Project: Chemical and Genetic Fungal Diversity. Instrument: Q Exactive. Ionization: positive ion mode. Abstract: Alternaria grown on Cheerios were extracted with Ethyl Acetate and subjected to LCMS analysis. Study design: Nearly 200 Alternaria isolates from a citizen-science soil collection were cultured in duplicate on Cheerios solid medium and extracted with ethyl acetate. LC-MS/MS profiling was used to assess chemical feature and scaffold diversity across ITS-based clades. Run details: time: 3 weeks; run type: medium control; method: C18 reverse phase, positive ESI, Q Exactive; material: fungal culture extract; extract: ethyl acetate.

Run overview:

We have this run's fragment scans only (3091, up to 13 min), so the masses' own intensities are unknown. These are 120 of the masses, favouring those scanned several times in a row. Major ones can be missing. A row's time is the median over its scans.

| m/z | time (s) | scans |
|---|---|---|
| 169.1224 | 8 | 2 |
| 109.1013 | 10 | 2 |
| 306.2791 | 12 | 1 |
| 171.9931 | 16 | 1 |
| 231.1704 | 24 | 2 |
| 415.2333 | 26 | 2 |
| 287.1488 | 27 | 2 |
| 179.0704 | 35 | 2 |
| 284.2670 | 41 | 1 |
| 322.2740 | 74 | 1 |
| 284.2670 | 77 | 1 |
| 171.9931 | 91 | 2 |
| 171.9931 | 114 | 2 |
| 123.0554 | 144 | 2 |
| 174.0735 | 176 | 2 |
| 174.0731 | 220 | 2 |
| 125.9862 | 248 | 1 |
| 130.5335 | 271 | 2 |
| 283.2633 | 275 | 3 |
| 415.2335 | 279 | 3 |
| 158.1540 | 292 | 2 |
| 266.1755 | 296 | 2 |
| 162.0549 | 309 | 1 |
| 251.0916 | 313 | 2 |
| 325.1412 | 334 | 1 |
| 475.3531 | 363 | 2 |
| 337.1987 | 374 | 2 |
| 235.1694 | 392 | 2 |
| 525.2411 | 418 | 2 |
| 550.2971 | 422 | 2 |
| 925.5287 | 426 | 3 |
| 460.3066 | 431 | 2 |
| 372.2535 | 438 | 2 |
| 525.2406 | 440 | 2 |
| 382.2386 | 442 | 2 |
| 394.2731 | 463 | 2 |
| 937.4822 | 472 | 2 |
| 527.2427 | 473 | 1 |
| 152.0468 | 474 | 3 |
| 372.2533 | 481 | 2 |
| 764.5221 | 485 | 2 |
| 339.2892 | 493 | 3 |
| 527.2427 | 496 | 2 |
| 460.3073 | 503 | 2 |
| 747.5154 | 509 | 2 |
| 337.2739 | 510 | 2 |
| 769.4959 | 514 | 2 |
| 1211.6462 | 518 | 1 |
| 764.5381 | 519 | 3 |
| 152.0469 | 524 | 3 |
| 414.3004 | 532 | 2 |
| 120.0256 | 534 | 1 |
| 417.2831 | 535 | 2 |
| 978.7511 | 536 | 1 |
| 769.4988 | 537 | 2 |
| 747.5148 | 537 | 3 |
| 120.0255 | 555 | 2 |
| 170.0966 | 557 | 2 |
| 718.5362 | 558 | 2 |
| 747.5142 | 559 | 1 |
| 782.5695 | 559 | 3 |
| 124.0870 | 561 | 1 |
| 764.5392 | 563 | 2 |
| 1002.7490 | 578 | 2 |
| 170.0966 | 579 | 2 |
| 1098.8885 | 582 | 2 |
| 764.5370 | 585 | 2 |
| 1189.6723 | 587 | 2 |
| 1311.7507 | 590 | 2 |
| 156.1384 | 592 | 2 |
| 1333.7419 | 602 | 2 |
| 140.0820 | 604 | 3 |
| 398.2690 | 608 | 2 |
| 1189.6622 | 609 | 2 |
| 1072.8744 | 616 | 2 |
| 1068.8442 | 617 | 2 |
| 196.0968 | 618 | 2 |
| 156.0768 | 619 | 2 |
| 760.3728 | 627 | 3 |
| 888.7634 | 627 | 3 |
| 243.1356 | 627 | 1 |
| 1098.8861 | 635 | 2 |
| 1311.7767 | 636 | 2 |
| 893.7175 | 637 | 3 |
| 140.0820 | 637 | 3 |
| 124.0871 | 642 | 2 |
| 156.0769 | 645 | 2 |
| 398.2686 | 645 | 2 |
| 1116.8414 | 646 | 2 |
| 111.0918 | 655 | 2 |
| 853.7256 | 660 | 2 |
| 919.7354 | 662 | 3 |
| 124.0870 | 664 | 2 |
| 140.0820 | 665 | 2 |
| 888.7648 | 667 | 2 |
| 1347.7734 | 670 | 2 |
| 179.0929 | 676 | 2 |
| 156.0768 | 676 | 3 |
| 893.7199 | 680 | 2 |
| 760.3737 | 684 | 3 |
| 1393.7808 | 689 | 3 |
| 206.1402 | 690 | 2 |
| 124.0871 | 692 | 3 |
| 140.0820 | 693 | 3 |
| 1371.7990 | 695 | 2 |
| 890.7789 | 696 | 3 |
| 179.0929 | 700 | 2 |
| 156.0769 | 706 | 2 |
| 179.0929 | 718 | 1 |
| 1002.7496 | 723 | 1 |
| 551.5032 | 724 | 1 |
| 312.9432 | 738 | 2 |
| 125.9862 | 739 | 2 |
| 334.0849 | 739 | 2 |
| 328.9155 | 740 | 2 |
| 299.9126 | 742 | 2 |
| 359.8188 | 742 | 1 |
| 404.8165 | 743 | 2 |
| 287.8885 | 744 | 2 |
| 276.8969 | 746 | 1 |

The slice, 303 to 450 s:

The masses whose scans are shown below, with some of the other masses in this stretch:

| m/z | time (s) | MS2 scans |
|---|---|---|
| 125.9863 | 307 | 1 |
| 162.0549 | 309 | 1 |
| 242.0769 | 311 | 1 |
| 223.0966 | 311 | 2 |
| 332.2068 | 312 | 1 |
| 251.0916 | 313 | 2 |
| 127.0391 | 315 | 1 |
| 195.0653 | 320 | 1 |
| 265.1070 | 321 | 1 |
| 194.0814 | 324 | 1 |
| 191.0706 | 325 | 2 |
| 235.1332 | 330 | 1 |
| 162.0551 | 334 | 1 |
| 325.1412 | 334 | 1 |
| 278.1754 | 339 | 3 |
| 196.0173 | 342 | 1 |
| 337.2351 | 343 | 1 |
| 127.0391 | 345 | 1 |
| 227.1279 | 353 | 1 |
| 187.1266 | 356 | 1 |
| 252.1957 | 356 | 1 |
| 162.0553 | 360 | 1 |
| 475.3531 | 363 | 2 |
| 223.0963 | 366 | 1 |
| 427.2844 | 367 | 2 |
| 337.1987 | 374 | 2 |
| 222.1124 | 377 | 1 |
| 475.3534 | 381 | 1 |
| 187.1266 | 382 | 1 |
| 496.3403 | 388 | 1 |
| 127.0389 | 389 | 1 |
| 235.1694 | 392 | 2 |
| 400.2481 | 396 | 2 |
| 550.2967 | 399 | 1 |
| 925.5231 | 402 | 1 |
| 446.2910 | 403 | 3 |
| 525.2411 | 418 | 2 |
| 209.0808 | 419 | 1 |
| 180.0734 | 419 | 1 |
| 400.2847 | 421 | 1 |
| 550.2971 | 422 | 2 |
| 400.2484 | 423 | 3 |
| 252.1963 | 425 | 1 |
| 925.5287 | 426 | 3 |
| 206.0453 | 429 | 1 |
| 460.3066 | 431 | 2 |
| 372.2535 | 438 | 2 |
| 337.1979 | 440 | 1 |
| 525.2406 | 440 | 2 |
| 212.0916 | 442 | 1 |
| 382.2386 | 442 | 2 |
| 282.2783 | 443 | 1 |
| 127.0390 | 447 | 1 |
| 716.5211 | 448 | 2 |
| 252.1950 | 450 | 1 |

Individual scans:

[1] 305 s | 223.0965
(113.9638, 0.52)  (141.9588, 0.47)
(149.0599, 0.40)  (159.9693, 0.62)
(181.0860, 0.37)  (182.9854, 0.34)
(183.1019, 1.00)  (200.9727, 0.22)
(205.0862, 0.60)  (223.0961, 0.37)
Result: C12H15O4+; most likely C12H14O4 as [M+H]+. No structure assigned. Estimated probability 0.96.
Annotated peaks: 149.0599 = C9H9O2+ (C3H6O2 lost); 181.0860 = C10H13O3+ (C2H2O lost); 205.0862 = C12H13O3+ (H2O lost); 223.0961 = C12H15O4+ precursor

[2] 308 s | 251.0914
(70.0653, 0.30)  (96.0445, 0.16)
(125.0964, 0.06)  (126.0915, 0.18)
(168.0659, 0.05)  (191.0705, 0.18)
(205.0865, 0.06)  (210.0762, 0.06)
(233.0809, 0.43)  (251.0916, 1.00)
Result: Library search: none. No formula scored well. Precursor loses H2O to 233.0809, CH2O2 to 205.0865, C2H4O2 to 191.0705. Low-mass fragments fit 125.0964 C8H13O+, 96.0445 C5H6NO+, 70.0653 C4H8N+. Often a marker: 70.0653 (proline immonium); isomers are possible.

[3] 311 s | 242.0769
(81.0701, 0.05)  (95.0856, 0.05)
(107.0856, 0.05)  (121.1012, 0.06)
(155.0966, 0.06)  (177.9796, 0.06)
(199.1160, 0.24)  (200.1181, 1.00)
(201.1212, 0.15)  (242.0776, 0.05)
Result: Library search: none. No formula scored well. Low-mass fragments fit 107.0856 C8H11+, 95.0856 C7H11+.

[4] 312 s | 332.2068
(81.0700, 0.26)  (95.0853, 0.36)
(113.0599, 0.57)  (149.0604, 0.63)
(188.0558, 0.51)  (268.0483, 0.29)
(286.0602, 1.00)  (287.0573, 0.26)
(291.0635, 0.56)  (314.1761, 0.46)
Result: Tentative composition C16H30NO6+. A better scan would help confirm this. Estimated probability 0.79.
Annotated peaks: 81.0700 = C6H9+; 95.0853 = C7H11+; 113.0599 = C6H9O2+; 149.0604 = C9H9O2+; 188.0558 = C7H10NO5+ (C9H20O lost)

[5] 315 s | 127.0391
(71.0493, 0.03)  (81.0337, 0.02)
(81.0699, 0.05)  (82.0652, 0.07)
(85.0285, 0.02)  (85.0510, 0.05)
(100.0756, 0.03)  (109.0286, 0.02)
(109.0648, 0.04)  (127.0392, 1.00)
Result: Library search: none. No formula scored well. Precursor loses H2O to 109.0286, C2H2O to 85.0285, CH2O2 to 81.0337. Low-mass fragments fit 109.0286 C6H5O2+, 85.0285 C4H5O2+, 81.0337 C5H5O+, 71.0493 C4H7O+.

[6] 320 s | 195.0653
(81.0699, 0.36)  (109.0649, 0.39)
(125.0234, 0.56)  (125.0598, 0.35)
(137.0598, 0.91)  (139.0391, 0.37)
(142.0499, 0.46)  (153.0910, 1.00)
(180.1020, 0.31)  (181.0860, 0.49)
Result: C10H11O4+; most likely C10H10O4 as [M+H]+. No structure assigned. Estimated probability 0.80.
Annotated peaks: 81.0699 = C6H9+ (C4H2O4 lost); 109.0649 = C7H9O+ (C3H2O3 lost); 125.0234 = C6H5O3+ (C4H6O lost); 125.0598 = C7H9O2+ (C3H2O2 lost); 137.0598 = C8H9O2+ (C2H2O2 lost); 139.0391 = C7H7O3+ (C3H4O lost)

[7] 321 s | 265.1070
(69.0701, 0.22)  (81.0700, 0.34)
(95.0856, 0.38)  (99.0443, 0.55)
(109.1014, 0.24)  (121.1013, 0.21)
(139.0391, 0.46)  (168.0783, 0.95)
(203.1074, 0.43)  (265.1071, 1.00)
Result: The ion is best explained as C14H17O5+.
Annotated peaks: 69.0701 = C5H9+ (C9H8O5 lost); 81.0700 = C6H9+ (C8H8O5 lost); 95.0856 = C7H11+ (C7H6O5 lost); 99.0443 = C5H7O2+ (C9H10O3 lost); 109.1014 = C8H13+ (C6H4O5 lost); 121.1013 = C9H13+ (C5H4O5 lost); 139.0391 = C7H7O3+ (C7H10O2 lost); 168.0783 = C9H12O3+•; 203.1074 = C13H15O2+ (CH2O3 lost); 265.1071 = C14H17O5+ precursor

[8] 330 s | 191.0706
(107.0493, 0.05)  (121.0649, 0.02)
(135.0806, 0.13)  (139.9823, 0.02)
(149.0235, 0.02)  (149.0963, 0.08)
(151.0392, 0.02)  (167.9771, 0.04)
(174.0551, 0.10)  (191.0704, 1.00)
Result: The ion is C11H11O3+. May be an in-source fragment. Estimated probability 0.92.
Annotated peaks: 107.0493 = C7H7O+ (C4H4O2 lost); 121.0649 = C8H9O+ (C3H2O2 lost); 135.0806 = C9H11O+ (C2O2 lost); 149.0235 = C8H5O3+ (C3H6 lost); 151.0392 = C8H7O3+ (C3H4 lost); 191.0704 = C11H11O3+ precursor

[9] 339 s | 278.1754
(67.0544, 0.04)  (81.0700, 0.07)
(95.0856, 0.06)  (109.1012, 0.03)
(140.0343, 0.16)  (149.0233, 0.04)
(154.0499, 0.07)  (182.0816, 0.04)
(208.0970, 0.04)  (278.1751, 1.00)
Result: C16H24NO3+; most likely C16H23NO3 as [M+H]+. No structure assigned. Estimated probability 0.99.
Chance of each structure for C16H23NO3 [M+H]+: Cordypyridone B, C=CC1(C)CC(C)CC(C)C1c1c(O)ccn(O)c1=O: 0.18; CC1CC(C)C2c3c(ccn(O)c3=O)OC(C)C2(C)C1: 0.08; Asperpyridone A, COn1ccc2c(c1=O)C1C(C)CC(C)CC1C(C)O2: 0.04; Hypocrellutin A, CC1CC(C)C2c3c(ccn(O)c3=O)OC(C)(C1)C2C: 0.04; Methyl pyridoxatin, C=CC1CC(C)CC(C)C1c1c(O)ccn(OC)c1=O: 0.03; not listed: 0.63
Annotated peaks: 67.0544 = C5H7+; 81.0700 = C6H9+ (C10H15NO3 lost); 95.0856 = C7H11+ (C9H13NO3 lost); 109.1012 = C8H13+ (C8H11NO3 lost); 140.0343 = C6H6NO3+ (C10H18 lost); 149.0233 = C8H5O3+ (C8H19N lost); 154.0499 = C7H8NO3+ (C9H16 lost); 182.0816 = C9H12NO3+ (C7H12 lost); 208.0970 = C11H14NO3+ (C5H10 lost); 278.1751 = C16H24NO3+ precursor

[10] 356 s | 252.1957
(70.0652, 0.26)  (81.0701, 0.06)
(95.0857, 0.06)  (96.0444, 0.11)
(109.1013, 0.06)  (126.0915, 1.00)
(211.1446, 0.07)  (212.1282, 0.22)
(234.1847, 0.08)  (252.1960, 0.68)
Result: The ion is C15H26NO2+. Estimated probability 1.00.
Annotated peaks: 70.0652 = C4H8N+ (C11H18O2 lost); 81.0701 = C6H9+ (C9H17NO2 lost); 95.0857 = C7H11+ (C8H15NO2 lost); 96.0444 = C5H6NO+ (C10H20O lost); 109.1013 = C8H13+ (C7H13NO2 lost); 126.0915 = C7H12NO+ (C8H14O lost); 234.1847 = C15H24NO+ (H2O lost); 252.1960 = C15H26NO2+ precursor

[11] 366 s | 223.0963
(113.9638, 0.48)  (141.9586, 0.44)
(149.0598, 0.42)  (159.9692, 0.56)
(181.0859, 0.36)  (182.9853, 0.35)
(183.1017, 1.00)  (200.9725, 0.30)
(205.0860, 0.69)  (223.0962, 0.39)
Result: C12H15O4+; most likely C12H14O4 as [M+H]+. No structure assigned. Estimated probability 0.97.
Annotated peaks: 149.0598 = C9H9O2+ (C3H6O2 lost); 181.0859 = C10H13O3+ (C2H2O lost); 205.0860 = C12H13O3+ (H2O lost); 223.0962 = C12H15O4+ precursor

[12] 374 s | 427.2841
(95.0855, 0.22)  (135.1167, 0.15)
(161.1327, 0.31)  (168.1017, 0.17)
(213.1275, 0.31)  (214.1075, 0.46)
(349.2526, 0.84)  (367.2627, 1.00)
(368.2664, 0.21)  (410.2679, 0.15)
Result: The ion is C27H39O4+. Estimated probability 0.99.
Annotated peaks: 95.0855 = C7H11+; 135.1167 = C10H15+; 161.1327 = C12H17+; 213.1275 = C15H17O+; 349.2526 = C25H33O+ (C2H6O3 lost); 367.2627 = C25H35O2+ (C2H4O2 lost)

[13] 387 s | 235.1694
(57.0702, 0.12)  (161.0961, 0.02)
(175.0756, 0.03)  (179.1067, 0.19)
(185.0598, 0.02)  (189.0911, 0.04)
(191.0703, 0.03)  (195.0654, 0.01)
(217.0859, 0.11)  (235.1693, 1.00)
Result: C15H23O2+; most likely C15H22O2 as [M+H]+. No structure assigned. Estimated probability 0.96.
Chance of each structure for C15H22O2 [M+H]+: 3,5-Ditert-butyl-4-hydroxybenzaldehyde, CC(C)(C)c1cc(C=O)cc(C(C)(C)C)c1O: 0.38; 3,5-Di-tert-butylsalicylaldehyde, CC(C)(C)c1cc(C=O)c(O)c(C(C)(C)C)c1: 0.19; 3,5-Di-tert-butylbenzoic acid, CC(C)(C)c1cc(C(=O)O)cc(C(C)(C)C)c1: 0.04; not listed: 0.39
Annotated peaks: 57.0702 = C4H9+ (C11H14O2 lost); 161.0961 = C11H13O+ (C4H10O lost); 179.1067 = C11H15O2+ (C4H8 lost); 235.1693 = C15H23O2+ precursor

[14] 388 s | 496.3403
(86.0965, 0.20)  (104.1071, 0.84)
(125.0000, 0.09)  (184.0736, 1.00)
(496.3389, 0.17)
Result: Level 3: LPC 16:0 | C24H50NO7P | [M+H]+.
Annotated peaks: 86.0965 = C5H12N+; 104.1071 = C5H14NO+; 125.0000 = C2H6O4P+; 184.0736 = C5H15NO4P+; 496.3389 = C24H51NO7P+ precursor

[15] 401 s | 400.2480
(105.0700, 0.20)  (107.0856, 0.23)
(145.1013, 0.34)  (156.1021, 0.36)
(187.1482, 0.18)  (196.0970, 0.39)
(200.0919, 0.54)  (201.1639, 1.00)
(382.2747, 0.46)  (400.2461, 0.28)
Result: C24H34NO4+; most likely C24H33NO4 as [M+H]+. No structure assigned. Estimated probability 0.98.
Chance of each structure for C24H33NO4 [M+H]+: CC=CC=CC1C=CC2CC(C)CCC2C1(C)C(=O)C1C(=O)NC(C(C)O)C1=O: 0.17; CC=CC=CC1C=CC2CC(C)CCC2C1(C)C(=O)C1=C(O)C(CO)N(C)C1=O (in silico): 0.07; not listed: 0.76
Annotated peaks: 105.0700 = C8H9+; 107.0856 = C8H11+; 145.1013 = C11H13+; 156.1021 = C8H14NO2+; 187.1482 = C14H19+; 196.0970 = C10H14NO3+; 200.0919 = C9H14NO4+; 201.1639 = C15H21+ (C9H13NO4 lost); 400.2461 = C24H34NO4+ precursor

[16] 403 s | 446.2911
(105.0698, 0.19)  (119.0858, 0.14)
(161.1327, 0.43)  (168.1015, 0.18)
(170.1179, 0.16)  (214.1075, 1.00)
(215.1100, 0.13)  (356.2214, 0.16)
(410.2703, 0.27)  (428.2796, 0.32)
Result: C26H40NO5+; most likely C26H39NO5 as [M+H]+. No structure assigned. Estimated probability 0.97.
Annotated peaks: 105.0698 = C8H9+; 119.0858 = C9H11+; 161.1327 = C12H17+; 168.1015 = C9H14NO2+; 170.1179 = C9H16NO2+; 214.1075 = C10H16NO4+; 356.2214 = C22H30NO3+ (C4H10O2 lost); 410.2703 = C26H36NO3+ (2 H2O lost); 428.2796 = C26H38NO4+ (H2O lost)

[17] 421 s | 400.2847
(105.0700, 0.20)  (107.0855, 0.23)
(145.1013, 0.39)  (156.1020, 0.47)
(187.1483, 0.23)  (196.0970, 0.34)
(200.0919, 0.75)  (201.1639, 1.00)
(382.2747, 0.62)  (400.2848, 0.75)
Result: C25H38NO3+; most likely C25H37NO3 as [M+H]+. No structure assigned. Estimated probability 0.90.
Annotated peaks: 105.0700 = C8H9+; 107.0855 = C8H11+; 145.1013 = C11H13+; 156.1020 = C8H14NO2+; 187.1483 = C14H19+; 196.0970 = C10H14NO3+; 201.1639 = C15H21+ (C10H17NO3 lost); 382.2747 = C25H36NO2+ (H2O lost); 400.2848 = C25H38NO3+ precursor

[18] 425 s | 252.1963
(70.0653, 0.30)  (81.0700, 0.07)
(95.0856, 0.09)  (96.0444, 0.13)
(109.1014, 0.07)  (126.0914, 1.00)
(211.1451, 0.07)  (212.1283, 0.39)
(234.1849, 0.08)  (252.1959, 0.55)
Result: The ion is C15H26NO2+. Estimated probability 1.00.
Annotated peaks: 70.0653 = C4H8N+ (C11H18O2 lost); 81.0700 = C6H9+ (C9H17NO2 lost); 95.0856 = C7H11+ (C8H15NO2 lost); 96.0444 = C5H6NO+ (C10H20O lost); 109.1014 = C8H13+ (C7H13NO2 lost); 126.0914 = C7H12NO+ (C8H14O lost); 234.1849 = C15H24NO+ (H2O lost); 252.1959 = C15H26NO2+ precursor

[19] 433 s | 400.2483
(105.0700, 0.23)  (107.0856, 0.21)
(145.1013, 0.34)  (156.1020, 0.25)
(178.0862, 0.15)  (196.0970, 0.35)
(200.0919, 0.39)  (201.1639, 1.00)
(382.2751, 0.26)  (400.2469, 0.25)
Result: C24H34NO4+; most likely C24H33NO4 as [M+H]+. No structure assigned. Estimated probability 0.98.
Chance of each structure for C24H33NO4 [M+H]+: CC=CC=CC1C=CC2CC(C)CCC2C1(C)C(=O)C1C(=O)NC(C(C)O)C1=O: 0.17; CC=CC=CC1C=CC2CC(C)CCC2C1(C)C(=O)C1=C(O)C(CO)N(C)C1=O (in silico): 0.07; not listed: 0.76
Annotated peaks: 105.0700 = C8H9+; 107.0856 = C8H11+; 145.1013 = C11H13+; 156.1020 = C8H14NO2+; 178.0862 = C10H12NO2+; 196.0970 = C10H14NO3+; 200.0919 = C9H14NO4+; 201.1639 = C15H21+ (C9H13NO4 lost); 400.2469 = C24H34NO4+ precursor

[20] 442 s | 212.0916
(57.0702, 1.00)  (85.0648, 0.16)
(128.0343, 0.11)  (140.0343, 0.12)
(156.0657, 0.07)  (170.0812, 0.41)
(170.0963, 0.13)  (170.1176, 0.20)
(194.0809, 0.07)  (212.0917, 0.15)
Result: The ion is C10H14NO4+. Estimated probability 0.99.
Annotated peaks: 57.0702 = C4H9+ (C6H5NO4 lost); 85.0648 = C5H9O+ (C5H5NO3 lost); 128.0343 = C5H6NO3+ (C5H8O lost); 140.0343 = C6H6NO3+ (C4H8O lost); 156.0657 = C7H10NO3+ (C3H4O lost); 170.0812 = C8H12NO3+ (C2H2O lost); 194.0809 = C10H12NO3+ (H2O lost); 212.0917 = C10H14NO4+ precursor

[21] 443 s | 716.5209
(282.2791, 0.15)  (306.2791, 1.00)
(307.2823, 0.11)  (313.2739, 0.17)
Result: The ion is C39H75NO8P+. Estimated probability 0.96. Class: Glycerophospholipids.
Annotated peaks: 282.2791 = C18H36NO+; 306.2791 = C20H36NO+; 313.2739 = C19H37O3+

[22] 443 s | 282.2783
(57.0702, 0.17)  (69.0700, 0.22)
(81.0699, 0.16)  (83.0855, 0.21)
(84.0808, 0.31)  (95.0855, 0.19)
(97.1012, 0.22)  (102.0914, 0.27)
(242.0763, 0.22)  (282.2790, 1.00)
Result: The ion is C18H36NO+. Estimated probability 0.99.
Annotated peaks: 57.0702 = C4H9+; 69.0700 = C5H9+; 81.0699 = C6H9+; 83.0855 = C6H11+ (C12H25NO lost); 84.0808 = C5H10N+ (C13H26O lost); 95.0855 = C7H11+ (C11H25NO lost); 97.1012 = C7H13+ (C11H23NO lost); 102.0914 = C5H12NO+ (C13H24 lost); 282.2790 = C18H36NO+ precursor

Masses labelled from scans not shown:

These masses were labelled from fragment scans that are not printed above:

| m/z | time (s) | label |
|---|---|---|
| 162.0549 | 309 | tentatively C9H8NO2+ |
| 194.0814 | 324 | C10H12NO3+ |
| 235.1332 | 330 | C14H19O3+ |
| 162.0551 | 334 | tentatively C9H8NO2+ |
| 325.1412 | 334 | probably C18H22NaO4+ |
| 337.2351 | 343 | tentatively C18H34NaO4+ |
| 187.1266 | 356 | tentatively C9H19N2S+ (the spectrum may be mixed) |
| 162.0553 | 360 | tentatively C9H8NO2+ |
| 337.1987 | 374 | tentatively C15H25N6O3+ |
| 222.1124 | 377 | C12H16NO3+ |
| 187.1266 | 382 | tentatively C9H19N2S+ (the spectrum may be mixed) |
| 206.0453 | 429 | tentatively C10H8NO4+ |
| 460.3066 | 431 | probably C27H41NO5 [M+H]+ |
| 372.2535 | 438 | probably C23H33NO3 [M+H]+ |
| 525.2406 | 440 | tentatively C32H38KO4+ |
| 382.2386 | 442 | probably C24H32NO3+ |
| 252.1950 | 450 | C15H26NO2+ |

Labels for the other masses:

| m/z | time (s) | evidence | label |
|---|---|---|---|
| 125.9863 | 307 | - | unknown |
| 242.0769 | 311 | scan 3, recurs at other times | unknown (perhaps background, or a peak's tail) |
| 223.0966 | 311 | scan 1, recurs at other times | probably C12H14O4 [M+H]+ (perhaps background, or a peak's tail) |
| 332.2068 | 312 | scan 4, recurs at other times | tentatively C16H30NO6+ (perhaps background, or a peak's tail) |
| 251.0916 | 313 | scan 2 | unknown |
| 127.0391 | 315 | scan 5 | unknown |
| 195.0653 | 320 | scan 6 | probably C10H10O4 [M+H]+ |
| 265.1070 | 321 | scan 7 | C14H17O5+ |
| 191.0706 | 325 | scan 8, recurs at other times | probably C11H11O3+ (perhaps background, or a peak's tail) |
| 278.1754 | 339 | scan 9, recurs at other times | probably C16H23NO3 [M+H]+ (perhaps background, or a peak's tail) |
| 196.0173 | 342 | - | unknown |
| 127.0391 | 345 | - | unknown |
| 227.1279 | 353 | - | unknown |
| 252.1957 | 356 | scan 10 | C15H26NO2+ |
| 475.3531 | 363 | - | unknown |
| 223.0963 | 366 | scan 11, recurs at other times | probably C12H14O4 [M+H]+ (perhaps background, or a peak's tail) |
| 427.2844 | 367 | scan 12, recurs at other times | C27H39O4+ (perhaps background, or a peak's tail) |
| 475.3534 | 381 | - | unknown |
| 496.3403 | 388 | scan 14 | LPC 16:0, C24H50NO7P [M+H]+ |
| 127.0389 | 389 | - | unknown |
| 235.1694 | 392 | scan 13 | probably C15H22O2 [M+H]+ |
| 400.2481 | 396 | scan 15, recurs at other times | probably C24H33NO4 [M+H]+ (perhaps background, or a peak's tail) |
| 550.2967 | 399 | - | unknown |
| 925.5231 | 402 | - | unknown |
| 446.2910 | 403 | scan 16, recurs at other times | probably C26H39NO5 [M+H]+ (perhaps background, or a peak's tail) |
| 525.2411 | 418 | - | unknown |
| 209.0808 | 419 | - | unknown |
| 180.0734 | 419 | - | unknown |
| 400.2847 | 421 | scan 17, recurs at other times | probably C25H37NO3 [M+H]+ (perhaps background, or a peak's tail) |
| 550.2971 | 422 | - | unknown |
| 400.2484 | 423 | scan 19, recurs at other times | probably C24H33NO4 [M+H]+ (perhaps background, or a peak's tail) |
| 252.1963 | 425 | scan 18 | C15H26NO2+ |
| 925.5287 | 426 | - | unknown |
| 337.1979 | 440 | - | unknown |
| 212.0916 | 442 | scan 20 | C10H14NO4+ |
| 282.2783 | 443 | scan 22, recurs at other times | C18H36NO+ (perhaps background, or a peak's tail) |
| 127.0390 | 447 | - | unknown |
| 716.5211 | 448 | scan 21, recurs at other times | C39H75NO8P+ (perhaps background, or a peak's tail) |